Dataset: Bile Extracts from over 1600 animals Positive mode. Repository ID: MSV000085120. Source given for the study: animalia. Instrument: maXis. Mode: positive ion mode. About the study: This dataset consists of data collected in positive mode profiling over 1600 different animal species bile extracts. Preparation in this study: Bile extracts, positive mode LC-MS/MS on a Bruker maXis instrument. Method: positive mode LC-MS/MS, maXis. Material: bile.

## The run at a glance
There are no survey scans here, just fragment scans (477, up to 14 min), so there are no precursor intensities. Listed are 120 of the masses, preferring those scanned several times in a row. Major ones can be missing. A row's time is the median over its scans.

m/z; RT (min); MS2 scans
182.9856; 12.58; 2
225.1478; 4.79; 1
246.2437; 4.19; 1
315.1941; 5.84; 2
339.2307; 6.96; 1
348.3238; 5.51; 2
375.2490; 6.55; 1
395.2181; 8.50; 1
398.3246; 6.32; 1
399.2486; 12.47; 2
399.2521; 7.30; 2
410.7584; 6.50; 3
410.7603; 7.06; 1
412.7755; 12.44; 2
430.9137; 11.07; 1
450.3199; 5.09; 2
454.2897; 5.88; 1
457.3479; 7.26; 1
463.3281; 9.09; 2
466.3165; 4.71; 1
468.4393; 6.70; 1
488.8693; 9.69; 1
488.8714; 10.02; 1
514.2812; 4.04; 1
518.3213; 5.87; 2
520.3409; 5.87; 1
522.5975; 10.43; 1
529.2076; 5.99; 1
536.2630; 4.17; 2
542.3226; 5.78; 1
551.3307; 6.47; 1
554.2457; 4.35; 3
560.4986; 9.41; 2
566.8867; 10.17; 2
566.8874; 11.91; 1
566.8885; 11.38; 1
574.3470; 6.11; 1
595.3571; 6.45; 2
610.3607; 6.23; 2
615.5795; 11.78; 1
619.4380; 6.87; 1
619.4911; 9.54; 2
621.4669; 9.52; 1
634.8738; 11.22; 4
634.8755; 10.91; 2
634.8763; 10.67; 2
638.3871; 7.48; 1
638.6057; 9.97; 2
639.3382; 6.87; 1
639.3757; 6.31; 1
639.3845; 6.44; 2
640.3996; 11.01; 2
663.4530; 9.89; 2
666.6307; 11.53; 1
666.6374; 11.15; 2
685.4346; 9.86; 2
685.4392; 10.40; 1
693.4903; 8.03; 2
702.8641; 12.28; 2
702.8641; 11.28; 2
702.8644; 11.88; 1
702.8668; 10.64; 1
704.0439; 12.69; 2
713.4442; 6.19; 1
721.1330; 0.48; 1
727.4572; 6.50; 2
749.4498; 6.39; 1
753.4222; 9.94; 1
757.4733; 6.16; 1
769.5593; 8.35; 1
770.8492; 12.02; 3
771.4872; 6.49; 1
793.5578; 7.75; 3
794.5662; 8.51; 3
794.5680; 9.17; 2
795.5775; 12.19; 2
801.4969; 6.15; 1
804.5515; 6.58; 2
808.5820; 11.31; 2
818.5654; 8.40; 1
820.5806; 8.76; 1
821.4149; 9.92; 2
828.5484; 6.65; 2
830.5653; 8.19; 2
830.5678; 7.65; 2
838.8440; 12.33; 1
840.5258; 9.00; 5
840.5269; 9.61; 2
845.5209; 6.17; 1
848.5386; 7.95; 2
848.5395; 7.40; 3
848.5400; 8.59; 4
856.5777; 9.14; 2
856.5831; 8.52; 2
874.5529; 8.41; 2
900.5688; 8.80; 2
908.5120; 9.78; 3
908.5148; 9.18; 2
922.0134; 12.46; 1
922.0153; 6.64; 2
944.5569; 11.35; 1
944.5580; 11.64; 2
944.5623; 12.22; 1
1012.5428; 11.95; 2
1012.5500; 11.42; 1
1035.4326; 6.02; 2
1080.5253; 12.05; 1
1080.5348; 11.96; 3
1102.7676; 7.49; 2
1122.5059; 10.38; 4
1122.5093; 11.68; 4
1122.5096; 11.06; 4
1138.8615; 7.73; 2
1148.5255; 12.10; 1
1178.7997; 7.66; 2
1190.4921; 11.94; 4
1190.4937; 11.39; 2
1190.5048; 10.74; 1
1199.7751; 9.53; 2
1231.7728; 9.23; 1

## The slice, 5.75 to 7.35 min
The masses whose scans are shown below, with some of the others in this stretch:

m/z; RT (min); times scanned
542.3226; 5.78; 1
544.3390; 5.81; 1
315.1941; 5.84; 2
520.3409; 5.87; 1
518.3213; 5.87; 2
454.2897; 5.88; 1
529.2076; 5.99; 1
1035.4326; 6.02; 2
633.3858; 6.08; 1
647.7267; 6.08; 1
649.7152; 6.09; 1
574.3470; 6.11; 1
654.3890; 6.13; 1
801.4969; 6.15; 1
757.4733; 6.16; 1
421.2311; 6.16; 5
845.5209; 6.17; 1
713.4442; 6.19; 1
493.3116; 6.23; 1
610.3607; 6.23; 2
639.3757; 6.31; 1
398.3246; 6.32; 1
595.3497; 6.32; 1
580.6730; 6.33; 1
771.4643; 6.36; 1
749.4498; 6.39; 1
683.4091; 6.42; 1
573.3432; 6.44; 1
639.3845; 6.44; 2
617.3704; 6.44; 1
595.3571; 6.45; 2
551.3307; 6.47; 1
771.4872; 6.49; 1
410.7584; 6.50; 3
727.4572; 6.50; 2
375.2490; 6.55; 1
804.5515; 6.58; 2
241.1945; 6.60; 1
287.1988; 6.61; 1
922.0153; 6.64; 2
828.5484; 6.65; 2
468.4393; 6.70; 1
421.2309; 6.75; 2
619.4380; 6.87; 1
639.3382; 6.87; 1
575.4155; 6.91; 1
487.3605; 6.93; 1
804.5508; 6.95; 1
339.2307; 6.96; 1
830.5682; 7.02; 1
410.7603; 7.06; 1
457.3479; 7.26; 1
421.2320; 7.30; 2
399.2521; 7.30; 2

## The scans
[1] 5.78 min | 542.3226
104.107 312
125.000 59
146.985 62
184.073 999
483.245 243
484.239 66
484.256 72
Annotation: The ion is C26H50NNaO7P+. Likely class: Glycerophospholipids.

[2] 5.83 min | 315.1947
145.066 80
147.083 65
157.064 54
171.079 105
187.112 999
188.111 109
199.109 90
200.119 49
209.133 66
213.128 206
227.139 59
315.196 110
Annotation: Fragments: 213.128 C15H17O+, 187.112 C13H15O+, 171.079 C12H11O+. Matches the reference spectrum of 1,4a-dimethyl-9-oxo-7-propan-2-yl-3,4,10,10a-tetrahydro-2H-phenanthrene-1-carboxylic acid. Formula C20H26O3, ion [M+H]+, structure CC(C)c1ccc2c(c1)C(=O)CC1C(C)(C(=O)O)CCCC21C. Regioisomers cannot be ruled out by MS2.

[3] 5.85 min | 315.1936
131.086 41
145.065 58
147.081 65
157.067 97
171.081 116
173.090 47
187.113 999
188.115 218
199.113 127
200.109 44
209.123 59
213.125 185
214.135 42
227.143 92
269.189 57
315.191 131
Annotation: C20H26O3, [M+H]+: 1,4a-dimethyl-9-oxo-7-propan-2-yl-3,4,10,10a-tetrahydro-2H-phenanthrene-1-carboxylic acid or an isomer (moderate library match). CC(C)c1ccc2c(c1)C(=O)CC1C(C)(C(=O)O)CCCC21C

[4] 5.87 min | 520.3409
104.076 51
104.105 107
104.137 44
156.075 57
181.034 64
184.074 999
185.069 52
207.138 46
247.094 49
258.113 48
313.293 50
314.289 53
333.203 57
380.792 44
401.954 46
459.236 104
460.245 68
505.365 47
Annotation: Fragments are those of a lysophosphatidylcholine. Mass fits LPC 18:2, C26H50NO7P, as [M+H]+.

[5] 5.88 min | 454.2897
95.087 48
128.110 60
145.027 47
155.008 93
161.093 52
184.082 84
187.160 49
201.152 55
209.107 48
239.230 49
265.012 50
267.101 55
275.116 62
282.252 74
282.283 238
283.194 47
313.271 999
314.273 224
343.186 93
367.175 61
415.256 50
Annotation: Peaks explained: 343.186 C14H32O7P+, 313.271 C19H37O3+, 267.101 C10H20O6P+, 155.008 C3H8O5P+. LPE 16:0, C21H44NO7P, [M+H]+; lysophosphatidylethanolamine by its class-specific fragments.

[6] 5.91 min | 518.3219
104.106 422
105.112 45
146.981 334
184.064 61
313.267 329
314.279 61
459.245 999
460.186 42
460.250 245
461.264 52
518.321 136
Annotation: Lipid LPC 16:0 (C24H50NO7P, [M+Na]+); chains and positions are not fixed.

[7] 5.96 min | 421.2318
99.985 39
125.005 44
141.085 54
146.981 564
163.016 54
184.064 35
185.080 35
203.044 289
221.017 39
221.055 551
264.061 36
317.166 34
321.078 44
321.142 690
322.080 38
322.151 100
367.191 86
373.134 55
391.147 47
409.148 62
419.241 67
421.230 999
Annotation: C18H39NaO7P+; most likely C18H39O7P as [M+Na]+. No structure assigned. Likely class: Organic phosphoric acids and derivatives.
Chance of each structure for C18H39O7P [M+Na]+: Tri(butoxyethyl)phosphate, CCCCOCCOP(=O)(OCCOCCCC)OCCOCCCC, p=0.16 | not listed, p=0.84

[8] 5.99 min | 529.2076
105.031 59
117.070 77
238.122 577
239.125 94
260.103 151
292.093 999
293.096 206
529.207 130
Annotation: Assigned product ions: 260.103 C16H15NNaO+, 238.122 C16H16NO+, 117.070 C9H9+. Tentative: Asperphenamate (C32H30N2O4, [M+Na]+), C(c1ccccc1)C(NC(=O)c1ccccc1)C(=O)OCC(Cc1ccccc1)NC(=O)c1ccccc1, or a close isomer.

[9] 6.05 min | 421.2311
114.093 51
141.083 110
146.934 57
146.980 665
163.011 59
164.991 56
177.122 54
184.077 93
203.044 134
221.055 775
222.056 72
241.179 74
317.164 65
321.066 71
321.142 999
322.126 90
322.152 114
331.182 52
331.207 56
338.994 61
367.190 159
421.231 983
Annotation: [M+Na]+ of C18H39O7P. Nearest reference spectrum Tri(butoxyethyl)phosphate, CCCCOCCOP(=O)(OCCOCCCC)OCCOCCCC; the fit is partial, so an isomer is as likely. Belongs to Organic acids and derivatives > Organic phosphoric acids and derivatives.

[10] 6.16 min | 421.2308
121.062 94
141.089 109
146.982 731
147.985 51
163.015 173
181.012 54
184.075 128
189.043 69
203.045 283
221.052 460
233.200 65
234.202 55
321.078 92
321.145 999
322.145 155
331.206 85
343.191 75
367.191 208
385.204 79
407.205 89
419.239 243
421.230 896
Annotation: Formula C18H39O7P, ion [M+Na]+. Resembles Tri(butoxyethyl)phosphate (CCCCOCCOP(=O)(OCCOCCCC)OCCOCCCC) but not peak for peak; possibly an isomer. Belongs to Organic acids and derivatives / Organic phosphoric acids and derivatives.

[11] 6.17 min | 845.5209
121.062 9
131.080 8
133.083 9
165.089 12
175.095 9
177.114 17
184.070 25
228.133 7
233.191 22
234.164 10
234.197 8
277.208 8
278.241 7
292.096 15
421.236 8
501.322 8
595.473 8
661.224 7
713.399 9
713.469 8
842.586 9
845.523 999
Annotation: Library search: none. Formula: undetermined.

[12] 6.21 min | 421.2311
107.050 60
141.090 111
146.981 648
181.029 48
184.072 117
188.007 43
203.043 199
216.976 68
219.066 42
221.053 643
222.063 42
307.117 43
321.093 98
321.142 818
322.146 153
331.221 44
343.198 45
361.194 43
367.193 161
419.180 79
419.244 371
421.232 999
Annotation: Fragment formulas: 321.142 C12H27NaO6P+, 203.043 C6H13NaO4P+, 141.090 C8H13O2+. C18H39O7P, [M+Na]+: Tri(butoxyethyl)phosphate or an isomer (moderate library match). CCCCOCCOP(=O)(OCCOCCCC)OCCOCCCC

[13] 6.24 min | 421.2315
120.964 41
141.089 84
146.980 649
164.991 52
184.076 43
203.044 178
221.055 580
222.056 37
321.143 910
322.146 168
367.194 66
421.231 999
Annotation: The ion is C18H39NaO7P+. Likely class: Organic phosphoric acids and derivatives.

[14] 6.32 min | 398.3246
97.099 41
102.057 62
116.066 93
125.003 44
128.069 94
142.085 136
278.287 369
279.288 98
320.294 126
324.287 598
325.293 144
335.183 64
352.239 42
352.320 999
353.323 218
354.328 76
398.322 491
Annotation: The ion is C23H44NO4+.

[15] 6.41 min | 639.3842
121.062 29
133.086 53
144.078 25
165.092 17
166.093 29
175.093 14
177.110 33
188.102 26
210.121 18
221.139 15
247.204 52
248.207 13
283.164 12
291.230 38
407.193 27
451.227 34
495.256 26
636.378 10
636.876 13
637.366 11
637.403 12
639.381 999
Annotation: Ion formula probably C36H56NaO8+. This scan alone may not settle the call.

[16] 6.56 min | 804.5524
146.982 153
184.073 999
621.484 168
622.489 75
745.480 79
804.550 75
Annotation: Lipid PC 38:7 (C46H78NO8P, [M+H]+); chains and positions are not fixed.

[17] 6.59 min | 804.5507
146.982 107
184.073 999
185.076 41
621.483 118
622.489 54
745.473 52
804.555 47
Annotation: Lipid PC 38:7 (C46H78NO8P, [M+H]+); chains and positions are not fixed.

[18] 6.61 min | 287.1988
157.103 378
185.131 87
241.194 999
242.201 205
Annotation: Assigned product ions: 241.194 C18H25+, 185.131 C14H17+. Ion formula probably C19H27O2+.

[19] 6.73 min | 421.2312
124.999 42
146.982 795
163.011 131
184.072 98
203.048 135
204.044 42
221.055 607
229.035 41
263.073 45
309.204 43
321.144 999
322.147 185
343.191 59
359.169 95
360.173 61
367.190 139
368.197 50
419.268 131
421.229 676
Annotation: C18H39O7P, [M+Na]+: Tri(butoxyethyl)phosphate or an isomer (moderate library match). CCCCOCCOP(=O)(OCCOCCCC)OCCOCCCC. Class: Organic acids and derivatives > Organic phosphoric acids and derivatives.

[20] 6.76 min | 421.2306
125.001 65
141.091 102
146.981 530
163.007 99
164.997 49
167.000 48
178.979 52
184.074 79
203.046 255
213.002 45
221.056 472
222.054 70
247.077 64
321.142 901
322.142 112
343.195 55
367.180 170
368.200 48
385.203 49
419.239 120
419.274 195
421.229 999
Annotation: Peaks explained: 321.142 C12H27NaO6P+, 141.091 C8H13O2+. Formula C18H39O7P, ion [M+Na]+. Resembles Tri(butoxyethyl)phosphate (O(CCCC)CCOP(=O)(OCCOCCCC)OCCOCCCC) but not peak for peak; possibly an isomer. (Organic acids and derivatives > Organic phosphoric acids and derivatives)

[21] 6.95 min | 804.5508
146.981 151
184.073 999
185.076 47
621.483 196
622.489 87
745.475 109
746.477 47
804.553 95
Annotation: Lipid PC 38:7 (C46H78NO8P, [M+H]+); chains and positions are not fixed.

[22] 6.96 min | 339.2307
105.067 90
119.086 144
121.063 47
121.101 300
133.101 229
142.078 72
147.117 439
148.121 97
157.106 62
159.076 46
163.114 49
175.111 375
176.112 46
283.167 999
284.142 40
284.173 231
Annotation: Fragments: 283.167 C19H23O2+, 147.117 C11H15+. The ion is C23H31O2+.

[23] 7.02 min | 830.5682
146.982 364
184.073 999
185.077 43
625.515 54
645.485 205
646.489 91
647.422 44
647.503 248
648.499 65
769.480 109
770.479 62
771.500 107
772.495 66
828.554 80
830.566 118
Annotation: The ion is C46H82NNaO8P+. Likely class: Glycerophospholipids.

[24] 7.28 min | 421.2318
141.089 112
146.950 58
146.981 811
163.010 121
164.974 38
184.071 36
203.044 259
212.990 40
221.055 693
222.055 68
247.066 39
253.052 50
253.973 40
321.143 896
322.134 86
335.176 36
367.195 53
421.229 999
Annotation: C18H39NaO7P+; most likely C18H39O7P as [M+Na]+. No structure assigned.
Chance of each structure for C18H39O7P [M+Na]+: Tri(butoxyethyl)phosphate, CCCCOCCOP(=O)(OCCOCCCC)OCCOCCCC, p=0.17 | not listed, p=0.83

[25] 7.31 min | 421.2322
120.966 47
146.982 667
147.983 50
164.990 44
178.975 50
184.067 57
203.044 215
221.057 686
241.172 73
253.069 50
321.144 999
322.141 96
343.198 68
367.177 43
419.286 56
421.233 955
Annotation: C18H39NaO7P+; most likely C18H39O7P as [M+Na]+. No structure assigned. Likely class: Organic phosphoric acids and derivatives.
Chance of each structure for C18H39O7P [M+Na]+: Tri(butoxyethyl)phosphate, CCCCOCCOP(=O)(OCCOCCCC)OCCOCCCC, p=0.16 | not listed, p=0.84

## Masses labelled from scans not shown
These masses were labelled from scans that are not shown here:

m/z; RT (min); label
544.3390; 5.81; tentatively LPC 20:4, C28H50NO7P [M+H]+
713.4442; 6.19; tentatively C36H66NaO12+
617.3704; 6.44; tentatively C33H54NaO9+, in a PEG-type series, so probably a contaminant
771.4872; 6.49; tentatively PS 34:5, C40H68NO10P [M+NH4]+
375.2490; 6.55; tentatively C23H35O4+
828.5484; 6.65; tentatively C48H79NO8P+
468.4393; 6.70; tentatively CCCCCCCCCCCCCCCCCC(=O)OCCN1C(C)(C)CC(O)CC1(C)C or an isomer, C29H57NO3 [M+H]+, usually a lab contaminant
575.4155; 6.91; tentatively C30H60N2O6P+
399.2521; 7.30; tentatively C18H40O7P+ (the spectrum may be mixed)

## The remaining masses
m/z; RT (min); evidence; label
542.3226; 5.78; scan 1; C26H50NNaO7P+
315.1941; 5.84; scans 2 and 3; putatively 1,4a-dimethyl-9-oxo-7-propan-2-yl-3,4,10,10a-tetrahydro-2H-phenanthrene-1-carboxylic acid, C20H26O3 [M+H]+
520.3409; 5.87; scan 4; LPC 18:2, C26H50NO7P [M+H]+
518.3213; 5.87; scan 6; LPC 16:0, C24H50NO7P [M+Na]+
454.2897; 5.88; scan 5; LPE 16:0, C21H44NO7P [M+H]+
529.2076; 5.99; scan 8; tentatively Asperphenamate or an isomer, C32H30N2O4 [M+Na]+
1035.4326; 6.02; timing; probably [2M+Na]+ of the molecule that gives 529.2076 (tentatively Asperphenamate or an isomer)
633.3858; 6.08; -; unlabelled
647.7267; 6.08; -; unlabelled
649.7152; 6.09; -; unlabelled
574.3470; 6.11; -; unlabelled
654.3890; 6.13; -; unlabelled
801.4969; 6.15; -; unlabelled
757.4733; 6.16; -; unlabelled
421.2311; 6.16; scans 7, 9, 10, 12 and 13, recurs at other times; tentatively Tri(butoxyethyl)phosphate or an isomer, C18H39O7P [M+Na]+, usually a lab contaminant (perhaps background, or a peak's tail)
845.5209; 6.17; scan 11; unlabelled
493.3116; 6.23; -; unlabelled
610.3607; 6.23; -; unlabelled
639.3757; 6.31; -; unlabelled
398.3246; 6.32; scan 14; C23H44NO4+
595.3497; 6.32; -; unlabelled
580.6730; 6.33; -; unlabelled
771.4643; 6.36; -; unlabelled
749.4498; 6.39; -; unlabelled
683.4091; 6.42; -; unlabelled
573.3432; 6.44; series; likely an ethoxylated polymer, in a series 44.026 Da apart in neutral mass
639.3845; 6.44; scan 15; tentatively C36H56NaO8+, in a PEG-type series, so probably a contaminant
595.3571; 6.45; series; likely an ethoxylated polymer, in a series 44.026 Da apart in neutral mass
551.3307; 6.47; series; likely an ethoxylated polymer, in a series 44.026 Da apart in neutral mass
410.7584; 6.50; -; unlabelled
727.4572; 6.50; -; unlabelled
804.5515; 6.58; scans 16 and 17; PC 38:7, C46H78NO8P [M+H]+
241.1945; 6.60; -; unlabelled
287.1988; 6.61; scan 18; tentatively C19H27O2+
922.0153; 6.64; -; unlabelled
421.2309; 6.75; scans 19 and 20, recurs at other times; tentatively Tri(butoxyethyl)phosphate or an isomer, C18H39O7P [M+Na]+, usually a lab contaminant (perhaps background, or a peak's tail)
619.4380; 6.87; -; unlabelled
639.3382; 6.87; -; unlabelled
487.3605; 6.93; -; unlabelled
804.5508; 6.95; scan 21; PC 38:7, C46H78NO8P [M+H]+
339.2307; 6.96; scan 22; C23H31O2+
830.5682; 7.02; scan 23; C46H82NNaO8P+
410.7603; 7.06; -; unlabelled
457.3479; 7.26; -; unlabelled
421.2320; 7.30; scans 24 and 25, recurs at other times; probably C18H39O7P [M+Na]+ (perhaps background, or a peak's tail)

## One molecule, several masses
- At 5.99 min, 2 masses probably come from one molecule, tentatively Asperphenamate or an isomer (C32H30N2O4): 529.2076 [M+Na]+ and 1035.4326 [2M+Na]+.